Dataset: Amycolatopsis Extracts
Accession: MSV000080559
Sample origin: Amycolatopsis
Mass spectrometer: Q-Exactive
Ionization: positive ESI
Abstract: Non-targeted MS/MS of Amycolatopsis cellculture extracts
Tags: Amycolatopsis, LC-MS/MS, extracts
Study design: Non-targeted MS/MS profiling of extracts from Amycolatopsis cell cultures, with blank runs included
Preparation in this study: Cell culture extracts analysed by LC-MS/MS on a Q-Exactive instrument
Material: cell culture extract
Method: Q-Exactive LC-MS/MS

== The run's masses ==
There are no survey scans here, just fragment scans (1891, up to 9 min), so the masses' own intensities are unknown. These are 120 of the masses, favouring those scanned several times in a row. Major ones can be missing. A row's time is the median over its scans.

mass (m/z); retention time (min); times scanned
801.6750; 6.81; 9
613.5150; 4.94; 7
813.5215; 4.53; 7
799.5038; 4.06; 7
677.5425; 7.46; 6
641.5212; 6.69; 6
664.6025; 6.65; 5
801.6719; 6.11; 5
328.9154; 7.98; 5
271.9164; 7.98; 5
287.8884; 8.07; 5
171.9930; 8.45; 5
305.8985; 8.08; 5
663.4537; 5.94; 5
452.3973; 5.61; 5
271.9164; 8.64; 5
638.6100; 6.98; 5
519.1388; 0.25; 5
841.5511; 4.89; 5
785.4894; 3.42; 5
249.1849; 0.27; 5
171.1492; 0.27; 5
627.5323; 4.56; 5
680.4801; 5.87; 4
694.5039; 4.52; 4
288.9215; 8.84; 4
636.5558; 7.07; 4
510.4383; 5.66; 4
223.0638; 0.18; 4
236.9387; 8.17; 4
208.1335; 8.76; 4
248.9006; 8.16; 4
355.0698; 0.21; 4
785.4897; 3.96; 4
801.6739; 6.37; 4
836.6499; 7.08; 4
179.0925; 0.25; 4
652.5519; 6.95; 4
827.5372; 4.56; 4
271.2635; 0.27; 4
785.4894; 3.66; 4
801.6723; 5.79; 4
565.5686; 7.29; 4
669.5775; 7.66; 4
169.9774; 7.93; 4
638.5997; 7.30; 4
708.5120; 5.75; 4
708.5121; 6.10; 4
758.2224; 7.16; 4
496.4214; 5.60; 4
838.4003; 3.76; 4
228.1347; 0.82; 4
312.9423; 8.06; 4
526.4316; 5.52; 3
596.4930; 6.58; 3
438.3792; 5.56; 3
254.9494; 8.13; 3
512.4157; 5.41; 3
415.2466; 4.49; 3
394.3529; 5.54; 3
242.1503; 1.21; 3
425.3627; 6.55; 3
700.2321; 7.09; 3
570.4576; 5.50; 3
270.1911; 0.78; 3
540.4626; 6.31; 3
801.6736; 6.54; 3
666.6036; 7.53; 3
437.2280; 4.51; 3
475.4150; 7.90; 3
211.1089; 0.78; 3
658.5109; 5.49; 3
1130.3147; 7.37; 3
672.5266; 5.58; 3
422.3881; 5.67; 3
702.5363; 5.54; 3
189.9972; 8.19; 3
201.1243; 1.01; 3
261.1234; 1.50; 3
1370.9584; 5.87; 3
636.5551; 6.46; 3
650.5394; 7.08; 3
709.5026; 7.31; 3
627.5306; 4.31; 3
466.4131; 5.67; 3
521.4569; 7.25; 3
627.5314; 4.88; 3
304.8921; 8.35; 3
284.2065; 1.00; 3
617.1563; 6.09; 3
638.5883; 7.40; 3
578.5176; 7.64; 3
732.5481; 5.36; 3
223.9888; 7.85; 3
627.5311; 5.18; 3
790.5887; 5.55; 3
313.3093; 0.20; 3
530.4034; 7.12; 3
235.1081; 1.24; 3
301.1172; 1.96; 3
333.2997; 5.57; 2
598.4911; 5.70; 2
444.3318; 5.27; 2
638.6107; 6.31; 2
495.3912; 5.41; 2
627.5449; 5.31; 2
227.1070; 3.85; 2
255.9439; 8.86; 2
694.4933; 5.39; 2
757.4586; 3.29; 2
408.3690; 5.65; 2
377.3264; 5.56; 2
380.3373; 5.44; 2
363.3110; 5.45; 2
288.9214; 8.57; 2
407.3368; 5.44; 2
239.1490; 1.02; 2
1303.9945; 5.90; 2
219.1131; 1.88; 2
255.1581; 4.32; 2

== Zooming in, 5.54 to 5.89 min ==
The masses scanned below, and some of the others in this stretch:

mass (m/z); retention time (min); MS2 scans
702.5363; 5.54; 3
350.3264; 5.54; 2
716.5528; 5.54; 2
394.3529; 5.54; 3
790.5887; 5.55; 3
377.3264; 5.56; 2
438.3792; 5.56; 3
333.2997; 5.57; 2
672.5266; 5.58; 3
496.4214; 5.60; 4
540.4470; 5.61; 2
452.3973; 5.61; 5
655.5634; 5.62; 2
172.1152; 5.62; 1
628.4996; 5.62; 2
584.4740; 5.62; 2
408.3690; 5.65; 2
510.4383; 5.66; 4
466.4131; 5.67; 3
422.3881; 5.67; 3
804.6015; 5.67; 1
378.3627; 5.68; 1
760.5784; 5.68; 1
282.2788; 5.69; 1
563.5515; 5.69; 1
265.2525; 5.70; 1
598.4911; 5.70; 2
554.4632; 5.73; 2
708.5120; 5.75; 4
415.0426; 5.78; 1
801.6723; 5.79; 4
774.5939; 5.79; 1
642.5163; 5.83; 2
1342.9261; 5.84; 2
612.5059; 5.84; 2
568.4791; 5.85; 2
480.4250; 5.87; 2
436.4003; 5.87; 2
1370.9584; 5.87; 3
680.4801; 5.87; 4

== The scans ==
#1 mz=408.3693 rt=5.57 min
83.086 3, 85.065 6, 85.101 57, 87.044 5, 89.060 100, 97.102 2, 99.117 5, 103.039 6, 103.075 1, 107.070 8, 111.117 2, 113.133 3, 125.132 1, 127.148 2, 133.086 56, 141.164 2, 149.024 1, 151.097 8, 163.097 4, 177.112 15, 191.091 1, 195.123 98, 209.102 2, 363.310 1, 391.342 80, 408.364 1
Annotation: C22H50NO5+; most likely C22H46O5 as [M+NH4]+. No structure assigned.
Annotated peaks:
391.342 C22H47O5+ loss of NH3
195.123 C8H19O5+
163.097 C7H15O4+
151.097 C6H15O4+
107.070 C4H11O3+
103.039 C4H7O3+
99.117 C7H15+
87.044 C4H7O2+
85.101 C6H13+
85.065 C5H9O+
Chance of each structure for C22H46O5 [M+NH4]+:
2-[2-[2-(2-tetradecoxyethoxy)ethoxy]ethoxy]ethanol, CCCCCCCCCCCCCCOCCOCCOCCOCCO 0.41
none of these 0.59

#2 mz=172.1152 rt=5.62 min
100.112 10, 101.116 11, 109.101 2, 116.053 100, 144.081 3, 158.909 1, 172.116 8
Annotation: C9H18NS+; most likely C9H17NS as [M+H]+. No structure assigned.
Annotated peaks:
172.116 C9H18NS+ (precursor)
116.053 C5H10NS+ loss of C4H8
100.112 C6H14N+ loss of C3H4S
Chance of each structure for C9H17NS [M+H]+:
CC1=NC(CC(C)C)SC1C 0.33
none of these 0.67

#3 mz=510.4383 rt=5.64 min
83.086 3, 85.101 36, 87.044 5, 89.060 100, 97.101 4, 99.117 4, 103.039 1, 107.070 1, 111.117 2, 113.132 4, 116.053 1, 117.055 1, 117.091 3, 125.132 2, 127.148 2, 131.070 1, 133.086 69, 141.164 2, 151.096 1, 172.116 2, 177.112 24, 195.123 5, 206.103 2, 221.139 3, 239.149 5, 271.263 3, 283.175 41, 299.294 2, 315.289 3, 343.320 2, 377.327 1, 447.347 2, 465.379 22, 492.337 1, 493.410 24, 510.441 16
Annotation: C27H60NO7+; most likely C27H56O7 as [M+NH4]+. No structure assigned.
Annotated peaks:
510.441 C27H60NO7+ (precursor)
493.410 C27H57O7+ loss of NH3
465.379 C25H53O7+ loss of C2H7N
283.175 C12H27O7+
239.149 C10H23O6+
195.123 C8H19O5+
99.117 C7H15+
87.044 C4H7O2+
85.101 C6H13+
Chance of each structure for C27H56O7 [M+NH4]+:
CCCCCCCCCCCCCCCOCCOCCOCCOCCOCCOCCO 0.50
none of these 0.50

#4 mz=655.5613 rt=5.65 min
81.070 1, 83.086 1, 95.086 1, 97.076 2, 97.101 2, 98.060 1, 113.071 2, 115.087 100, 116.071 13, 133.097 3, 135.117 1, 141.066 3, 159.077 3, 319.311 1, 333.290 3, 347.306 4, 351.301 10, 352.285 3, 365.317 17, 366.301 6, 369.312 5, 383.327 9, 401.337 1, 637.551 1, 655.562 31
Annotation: C38H75N2O6+; most likely C38H74N2O6 as [M+H]+. No structure assigned. Likely class: Carboxylic acids and derivatives.
Annotated peaks:
655.562 C38H75N2O6+ (precursor)
383.327 C22H43N2O3+
369.312 C21H41N2O3+
366.301 C22H40NO3+
365.317 C22H41N2O2+
351.301 C21H39N2O2+
347.306 C22H39N2O+
116.071 C5H10NO2+
115.087 C5H11N2O+
Chance of each structure for C38H74N2O6 [M+H]+:
CC(C)CCCCCCCCCCCC(CC(=O)NC(CCCN)C(=O)O)OC(=O)CC(O)CCCCCCCCCCC(C)C (in silico) 0.09
CC(C)CCCCCCCCCCCC(O)CC(=O)NC(CCCNC(=O)CC(O)CCCCCCCCCCC(C)C)C(=O)O (in silico) 0.03
none of these 0.88

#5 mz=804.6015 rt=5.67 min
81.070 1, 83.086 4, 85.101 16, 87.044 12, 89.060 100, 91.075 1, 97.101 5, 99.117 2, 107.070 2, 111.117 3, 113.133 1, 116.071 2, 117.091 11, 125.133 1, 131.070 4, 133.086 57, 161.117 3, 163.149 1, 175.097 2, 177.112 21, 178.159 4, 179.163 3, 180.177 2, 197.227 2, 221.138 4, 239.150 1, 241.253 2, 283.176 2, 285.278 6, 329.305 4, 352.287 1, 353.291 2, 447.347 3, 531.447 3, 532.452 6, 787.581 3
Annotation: C40H86NO14+; most likely C40H82O14 as [M+NH4]+. No structure assigned. Likely class: Organooxygen compounds.
Annotated peaks:
285.278 C18H37O2+
221.138 C10H21O5+
177.112 C8H17O4+
133.086 C6H13O3+
131.070 C6H11O3+
117.091 C6H13O2+
97.101 C7H13+
89.060 C4H9O2+
87.044 C4H7O2+
85.101 C6H13+
83.086 C6H11+
Chance of each structure for C40H82O14 [M+NH4]+:
CCCCCCCCCCCCCCOCCOCCOCCOCCOCCOCCOCCOCCOCCOCCOCCOCCOCCO 0.49
none of these 0.51

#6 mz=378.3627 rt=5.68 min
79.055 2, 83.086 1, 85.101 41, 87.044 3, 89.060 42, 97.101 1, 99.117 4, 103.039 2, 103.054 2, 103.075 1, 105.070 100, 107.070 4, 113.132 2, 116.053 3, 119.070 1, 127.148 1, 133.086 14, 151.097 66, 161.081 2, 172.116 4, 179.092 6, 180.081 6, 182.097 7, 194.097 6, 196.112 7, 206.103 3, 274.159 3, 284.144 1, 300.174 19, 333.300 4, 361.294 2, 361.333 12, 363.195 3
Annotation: Fragments with one fitting formula: 105.070 C8H9+, 89.060 C4H9O2+, 85.101 C6H13+.

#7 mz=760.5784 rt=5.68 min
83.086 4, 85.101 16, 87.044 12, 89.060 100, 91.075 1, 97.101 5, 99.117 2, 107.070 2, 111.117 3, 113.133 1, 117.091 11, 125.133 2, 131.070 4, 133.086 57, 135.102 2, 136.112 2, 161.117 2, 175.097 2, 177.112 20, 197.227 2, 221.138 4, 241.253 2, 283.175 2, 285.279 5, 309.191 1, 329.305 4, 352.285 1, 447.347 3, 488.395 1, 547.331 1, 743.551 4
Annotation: C38H82NO13+; most likely C38H78O13 as [M+NH4]+. No structure assigned.
Annotated peaks:
743.551 C38H79O13+ loss of NH3
285.279 C18H37O2+
177.112 C8H17O4+
133.086 C6H13O3+
117.091 C6H13O2+
97.101 C7H13+
89.060 C4H9O2+
87.044 C4H7O2+
85.101 C6H13+

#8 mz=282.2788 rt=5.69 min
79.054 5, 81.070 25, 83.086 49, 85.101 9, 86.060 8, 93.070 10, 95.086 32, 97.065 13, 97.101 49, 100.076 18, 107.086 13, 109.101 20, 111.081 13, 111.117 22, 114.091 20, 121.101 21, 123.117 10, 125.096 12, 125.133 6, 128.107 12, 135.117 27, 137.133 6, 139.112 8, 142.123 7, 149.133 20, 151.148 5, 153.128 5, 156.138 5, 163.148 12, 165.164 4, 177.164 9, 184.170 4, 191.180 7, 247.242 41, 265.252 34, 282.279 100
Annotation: Ion formula C18H36NO+; adduct and structure open. May be an in-source fragment.
Annotated peaks:
282.279 C18H36NO+ (precursor)
265.252 C18H33O+ loss of NH3
247.242 C18H31+ loss of H2O + NH3
184.170 C11H22NO+ loss of C7H14
165.164 C12H21+
156.138 C9H18NO+
153.128 C10H17O+
151.148 C11H19+
149.133 C11H17+
142.123 C8H16NO+
139.112 C9H15O+
137.133 C10H17+
135.117 C10H15+
128.107 C7H14NO+
125.133 C9H17+
125.096 C8H13O+
123.117 C9H15+
121.101 C9H13+
114.091 C6H12NO+
111.117 C8H15+
111.081 C7H11O+
109.101 C8H13+
107.086 C8H11+
100.076 C5H10NO+
97.101 C7H13+
97.065 C6H9O+
95.086 C7H11+
93.070 C7H9+
86.060 C4H8NO+
85.101 C6H13+
83.086 C6H11+
81.070 C6H9+
79.054 C6H7+

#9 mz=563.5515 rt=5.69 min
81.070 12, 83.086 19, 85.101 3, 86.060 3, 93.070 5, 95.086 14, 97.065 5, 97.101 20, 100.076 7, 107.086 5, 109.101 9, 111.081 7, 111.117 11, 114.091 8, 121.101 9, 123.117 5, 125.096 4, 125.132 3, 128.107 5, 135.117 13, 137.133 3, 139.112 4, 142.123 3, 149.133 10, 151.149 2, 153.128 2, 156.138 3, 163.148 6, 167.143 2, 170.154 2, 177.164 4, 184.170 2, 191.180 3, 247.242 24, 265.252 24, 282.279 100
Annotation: Ion formula C36H71N2O2+; adduct and structure open.
Annotated peaks:
282.279 C18H36NO+
265.252 C18H33O+
247.242 C18H31+
163.148 C12H19+
149.133 C11H17+
135.117 C10H15+
128.107 C7H14NO+
125.096 C8H13O+
123.117 C9H15+
121.101 C9H13+
114.091 C6H12NO+
111.117 C8H15+
111.081 C7H11O+
109.101 C8H13+
107.086 C8H11+
100.076 C5H10NO+
97.101 C7H13+
97.065 C6H9O+
95.086 C7H11+
93.070 C7H9+
83.086 C6H11+
81.070 C6H9+

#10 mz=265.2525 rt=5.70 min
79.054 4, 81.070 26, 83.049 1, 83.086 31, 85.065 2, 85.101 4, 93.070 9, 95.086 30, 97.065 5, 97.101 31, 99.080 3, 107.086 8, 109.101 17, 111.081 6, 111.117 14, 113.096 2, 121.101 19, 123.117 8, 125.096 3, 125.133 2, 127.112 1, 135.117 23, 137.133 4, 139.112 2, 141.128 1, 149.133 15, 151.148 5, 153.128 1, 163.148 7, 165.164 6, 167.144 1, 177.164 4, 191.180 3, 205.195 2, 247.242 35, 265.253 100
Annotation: Ion formula C18H33O+; adduct and structure open. Likely class: Fatty Acyls.
Annotated peaks:
265.253 C18H33O+ (precursor)
247.242 C18H31+ loss of H2O
205.195 C15H25+ loss of C3H8O
191.180 C14H23+ loss of C4H10O
177.164 C13H21+ loss of C5H12O
165.164 C12H21+
163.148 C12H19+
151.148 C11H19+
149.133 C11H17+
139.112 C9H15O+
137.133 C10H17+
135.117 C10H15+
125.133 C9H17+
125.096 C8H13O+
123.117 C9H15+
121.101 C9H13+
113.096 C7H13O+
111.117 C8H15+
111.081 C7H11O+
109.101 C8H13+
107.086 C8H11+
99.080 C6H11O+
97.101 C7H13+
97.065 C6H9O+
95.086 C7H11+
93.070 C7H9+
85.101 C6H13+
85.065 C5H9O+
83.086 C6H11+
81.070 C6H9+
79.054 C6H7+

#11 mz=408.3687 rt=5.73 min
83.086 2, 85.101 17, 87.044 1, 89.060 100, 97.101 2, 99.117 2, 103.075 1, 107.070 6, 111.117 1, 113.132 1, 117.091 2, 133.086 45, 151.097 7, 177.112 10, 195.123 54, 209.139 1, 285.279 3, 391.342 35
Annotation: [M+NH4]+ of C22H46O5; a weak lead is 2-[2-[2-(2-tetradecoxyethoxy)ethoxy]ethoxy]ethanol, CCCCCCCCCCCCCCOCCOCCOCCOCCO or something close to it.
Annotated peaks:
391.342 C22H47O5+ loss of NH3
195.123 C8H19O5+
151.097 C6H15O4+
107.070 C4H11O3+
85.101 C6H13+

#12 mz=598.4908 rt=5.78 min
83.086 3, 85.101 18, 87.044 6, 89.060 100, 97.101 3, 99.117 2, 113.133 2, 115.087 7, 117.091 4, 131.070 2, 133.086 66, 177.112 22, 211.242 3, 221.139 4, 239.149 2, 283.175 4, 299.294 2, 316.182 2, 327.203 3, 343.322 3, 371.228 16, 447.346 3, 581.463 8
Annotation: [M+NH4]+ of C31H64O9; a weak lead is CCCCCCCCCCCCCCCOCCOCCOCCOCCOCCOCCOCCOCCO or something close to it.
Annotated peaks:
581.463 C31H65O9+ loss of NH3
371.228 C16H35O9+
87.044 C4H7O2+
85.101 C6H13+

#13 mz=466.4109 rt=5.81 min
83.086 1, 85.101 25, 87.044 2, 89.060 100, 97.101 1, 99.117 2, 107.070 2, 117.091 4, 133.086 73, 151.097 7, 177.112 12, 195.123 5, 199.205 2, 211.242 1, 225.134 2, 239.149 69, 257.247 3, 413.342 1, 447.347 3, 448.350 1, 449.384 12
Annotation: [M+NH4]+ of C25H52O6; a weak lead is CCCCCCCCCCCCCCCOCCOCCOCCOCCOCCO or something close to it. Likely class: Organooxygen compounds.
Annotated peaks:
449.384 C25H53O6+ loss of NH3
239.149 C10H23O6+
195.123 C8H19O5+
151.097 C6H15O4+
117.091 C6H13O2+
85.101 C6H13+

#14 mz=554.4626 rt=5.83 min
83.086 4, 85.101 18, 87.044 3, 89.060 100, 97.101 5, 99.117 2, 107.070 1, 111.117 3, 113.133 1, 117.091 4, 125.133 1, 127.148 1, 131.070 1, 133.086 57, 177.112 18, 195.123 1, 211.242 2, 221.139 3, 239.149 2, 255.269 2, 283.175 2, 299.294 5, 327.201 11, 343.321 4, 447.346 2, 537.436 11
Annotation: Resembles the [M+NH4]+ spectrum of Polidocanol (CCCCCCCCCCCCOCCOCCOCCOCCOCCOCCOCCOCCOCCO, m/z 600.4681); the precursor differs by -CH2O2. That gives C29H60O8 ([M+NH4]+). Treat the relationship as a lead only.
Annotated peaks:
537.436 C29H61O8+ loss of NH3
327.201 C14H31O8+
283.175 C12H27O7+
255.269 C17H35O+
239.149 C10H23O6+
211.242 C15H31+
195.123 C8H19O5+
131.070 C6H11O3+
127.148 C9H19+
125.133 C9H17+
117.091 C6H13O2+
113.133 C8H17+
111.117 C8H15+
107.070 C4H11O3+
99.117 C7H15+
97.101 C7H13+
87.044 C4H7O2+
85.101 C6H13+
83.086 C6H11+

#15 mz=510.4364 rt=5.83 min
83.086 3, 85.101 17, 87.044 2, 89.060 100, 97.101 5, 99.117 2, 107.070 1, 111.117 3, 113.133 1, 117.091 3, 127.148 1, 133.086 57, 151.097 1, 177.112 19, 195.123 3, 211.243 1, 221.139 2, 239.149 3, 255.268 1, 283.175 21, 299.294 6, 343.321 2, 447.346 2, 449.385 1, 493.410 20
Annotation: [M+NH4]+ of C27H56O7; a weak lead is CCCCCCCCCCCCCCCOCCOCCOCCOCCOCCOCCO or something close to it.
Annotated peaks:
493.410 C27H57O7+ loss of NH3
283.175 C12H27O7+
97.101 C7H13+
85.101 C6H13+

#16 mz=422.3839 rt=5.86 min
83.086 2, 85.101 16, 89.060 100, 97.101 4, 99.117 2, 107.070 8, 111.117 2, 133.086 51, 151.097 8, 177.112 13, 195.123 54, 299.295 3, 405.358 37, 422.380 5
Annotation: [M+NH4]+ of C23H48O5; a weak lead is 2-[2-[2-(2-pentadecoxyethoxy)ethoxy]ethoxy]ethanol, CCCCCCCCCCCCCCCOCCOCCOCCOCCO or something close to it. Likely class: Organooxygen compounds.
Annotated peaks:
422.380 C23H52NO5+ (precursor)
405.358 C23H49O5+ loss of NH3
195.123 C8H19O5+
151.097 C6H15O4+
107.070 C4H11O3+
85.101 C6H13+

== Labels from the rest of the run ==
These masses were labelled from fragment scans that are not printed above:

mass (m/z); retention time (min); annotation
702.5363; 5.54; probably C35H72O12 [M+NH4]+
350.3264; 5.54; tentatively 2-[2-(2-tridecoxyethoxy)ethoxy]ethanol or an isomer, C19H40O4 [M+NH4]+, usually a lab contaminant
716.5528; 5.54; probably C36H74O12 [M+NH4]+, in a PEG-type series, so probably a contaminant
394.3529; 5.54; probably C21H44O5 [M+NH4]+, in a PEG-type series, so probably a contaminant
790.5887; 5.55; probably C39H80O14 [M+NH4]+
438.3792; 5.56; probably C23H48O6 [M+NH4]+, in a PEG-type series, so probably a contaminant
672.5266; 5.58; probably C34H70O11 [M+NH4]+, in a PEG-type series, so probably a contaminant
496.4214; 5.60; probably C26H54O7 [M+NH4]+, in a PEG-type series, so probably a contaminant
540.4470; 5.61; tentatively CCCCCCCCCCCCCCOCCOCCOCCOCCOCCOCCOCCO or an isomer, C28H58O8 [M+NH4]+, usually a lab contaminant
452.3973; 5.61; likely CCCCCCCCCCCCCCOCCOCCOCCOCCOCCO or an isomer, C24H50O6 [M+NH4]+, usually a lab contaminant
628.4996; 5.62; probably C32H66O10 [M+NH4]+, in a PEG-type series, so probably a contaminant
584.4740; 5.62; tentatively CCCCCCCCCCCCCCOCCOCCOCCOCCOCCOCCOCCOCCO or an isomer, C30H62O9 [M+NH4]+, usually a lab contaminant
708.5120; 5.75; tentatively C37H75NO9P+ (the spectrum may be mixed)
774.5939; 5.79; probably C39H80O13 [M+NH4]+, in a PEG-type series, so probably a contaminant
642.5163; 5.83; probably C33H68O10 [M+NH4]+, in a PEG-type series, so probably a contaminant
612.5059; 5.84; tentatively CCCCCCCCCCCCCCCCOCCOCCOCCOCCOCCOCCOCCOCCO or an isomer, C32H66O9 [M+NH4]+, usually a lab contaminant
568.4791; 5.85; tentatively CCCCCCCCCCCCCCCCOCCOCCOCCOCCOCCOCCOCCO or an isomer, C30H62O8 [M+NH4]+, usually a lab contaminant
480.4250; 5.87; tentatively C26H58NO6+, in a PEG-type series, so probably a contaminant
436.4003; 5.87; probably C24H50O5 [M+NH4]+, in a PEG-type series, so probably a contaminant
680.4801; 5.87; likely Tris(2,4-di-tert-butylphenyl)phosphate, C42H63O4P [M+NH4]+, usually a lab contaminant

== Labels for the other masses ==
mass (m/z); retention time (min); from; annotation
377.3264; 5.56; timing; probably [M+H]+ of the molecule that gives 394.3529 (C21H44O5), in a PEG-type series, so probably a contaminant
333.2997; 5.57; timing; probably [M+H]+ of the molecule that gives 350.3264 (tentatively 2-[2-(2-tridecoxyethoxy)ethoxy]ethanol or an isomer), usually a lab contaminant
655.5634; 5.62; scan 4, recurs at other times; probably C38H74N2O6 [M+H]+ (perhaps background, or a peak's tail)
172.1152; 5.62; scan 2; probably C9H17NS [M+H]+
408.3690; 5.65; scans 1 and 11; tentatively 2-[2-[2-(2-tetradecoxyethoxy)ethoxy]ethoxy]ethanol or an isomer, C22H46O5 [M+NH4]+, usually a lab contaminant
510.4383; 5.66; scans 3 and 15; tentatively CCCCCCCCCCCCCCCOCCOCCOCCOCCOCCOCCO or an isomer, C27H56O7 [M+NH4]+, usually a lab contaminant
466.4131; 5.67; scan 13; tentatively CCCCCCCCCCCCCCCOCCOCCOCCOCCOCCO or an isomer, C25H52O6 [M+NH4]+, usually a lab contaminant
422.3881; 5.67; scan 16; tentatively 2-[2-[2-(2-pentadecoxyethoxy)ethoxy]ethoxy]ethanol or an isomer, C23H48O5 [M+NH4]+, usually a lab contaminant
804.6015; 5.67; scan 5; probably C40H82O14 [M+NH4]+
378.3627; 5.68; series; likely a PEG-type polymer or detergent, in a series with steps of C2H4O
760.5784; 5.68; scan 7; probably C38H78O13 [M+NH4]+, in a PEG-type series, so probably a contaminant
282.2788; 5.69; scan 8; C18H36NO+
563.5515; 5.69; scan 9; C36H71N2O2+
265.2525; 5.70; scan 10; C18H33O+
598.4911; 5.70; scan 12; tentatively CCCCCCCCCCCCCCCOCCOCCOCCOCCOCCOCCOCCOCCO or an isomer, C31H64O9 [M+NH4]+, usually a lab contaminant
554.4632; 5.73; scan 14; probably C29H60O8 [M+NH4]+, in a PEG-type series, so probably a contaminant
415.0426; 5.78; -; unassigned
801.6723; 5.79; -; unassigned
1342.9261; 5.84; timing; probably [2M+NH4]+ of the molecule that gives 680.4801 (likely Tris(2,4-di-tert-butylphenyl)phosphate), usually a lab contaminant
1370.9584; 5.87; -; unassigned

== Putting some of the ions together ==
- At 5.54 min, 2 masses probably come from one molecule, tentatively 2-[2-(2-tridecoxyethoxy)ethoxy]ethanol or an isomer (C19H40O4), usually a lab contaminant: 350.3264 [M+NH4]+ and 333.2997 [M+H]+.
- At 5.54 min, 2 masses probably come from one molecule, C21H44O5, in a PEG-type series, so probably a contaminant: 394.3529 [M+NH4]+ and 377.3264 [M+H]+.
- At 5.87 min, 2 masses probably come from one molecule, likely Tris(2,4-di-tert-butylphenyl)phosphate (C42H63O4P), usually a lab contaminant: 680.4801 [M+NH4]+ and 1342.9261 [2M+NH4]+.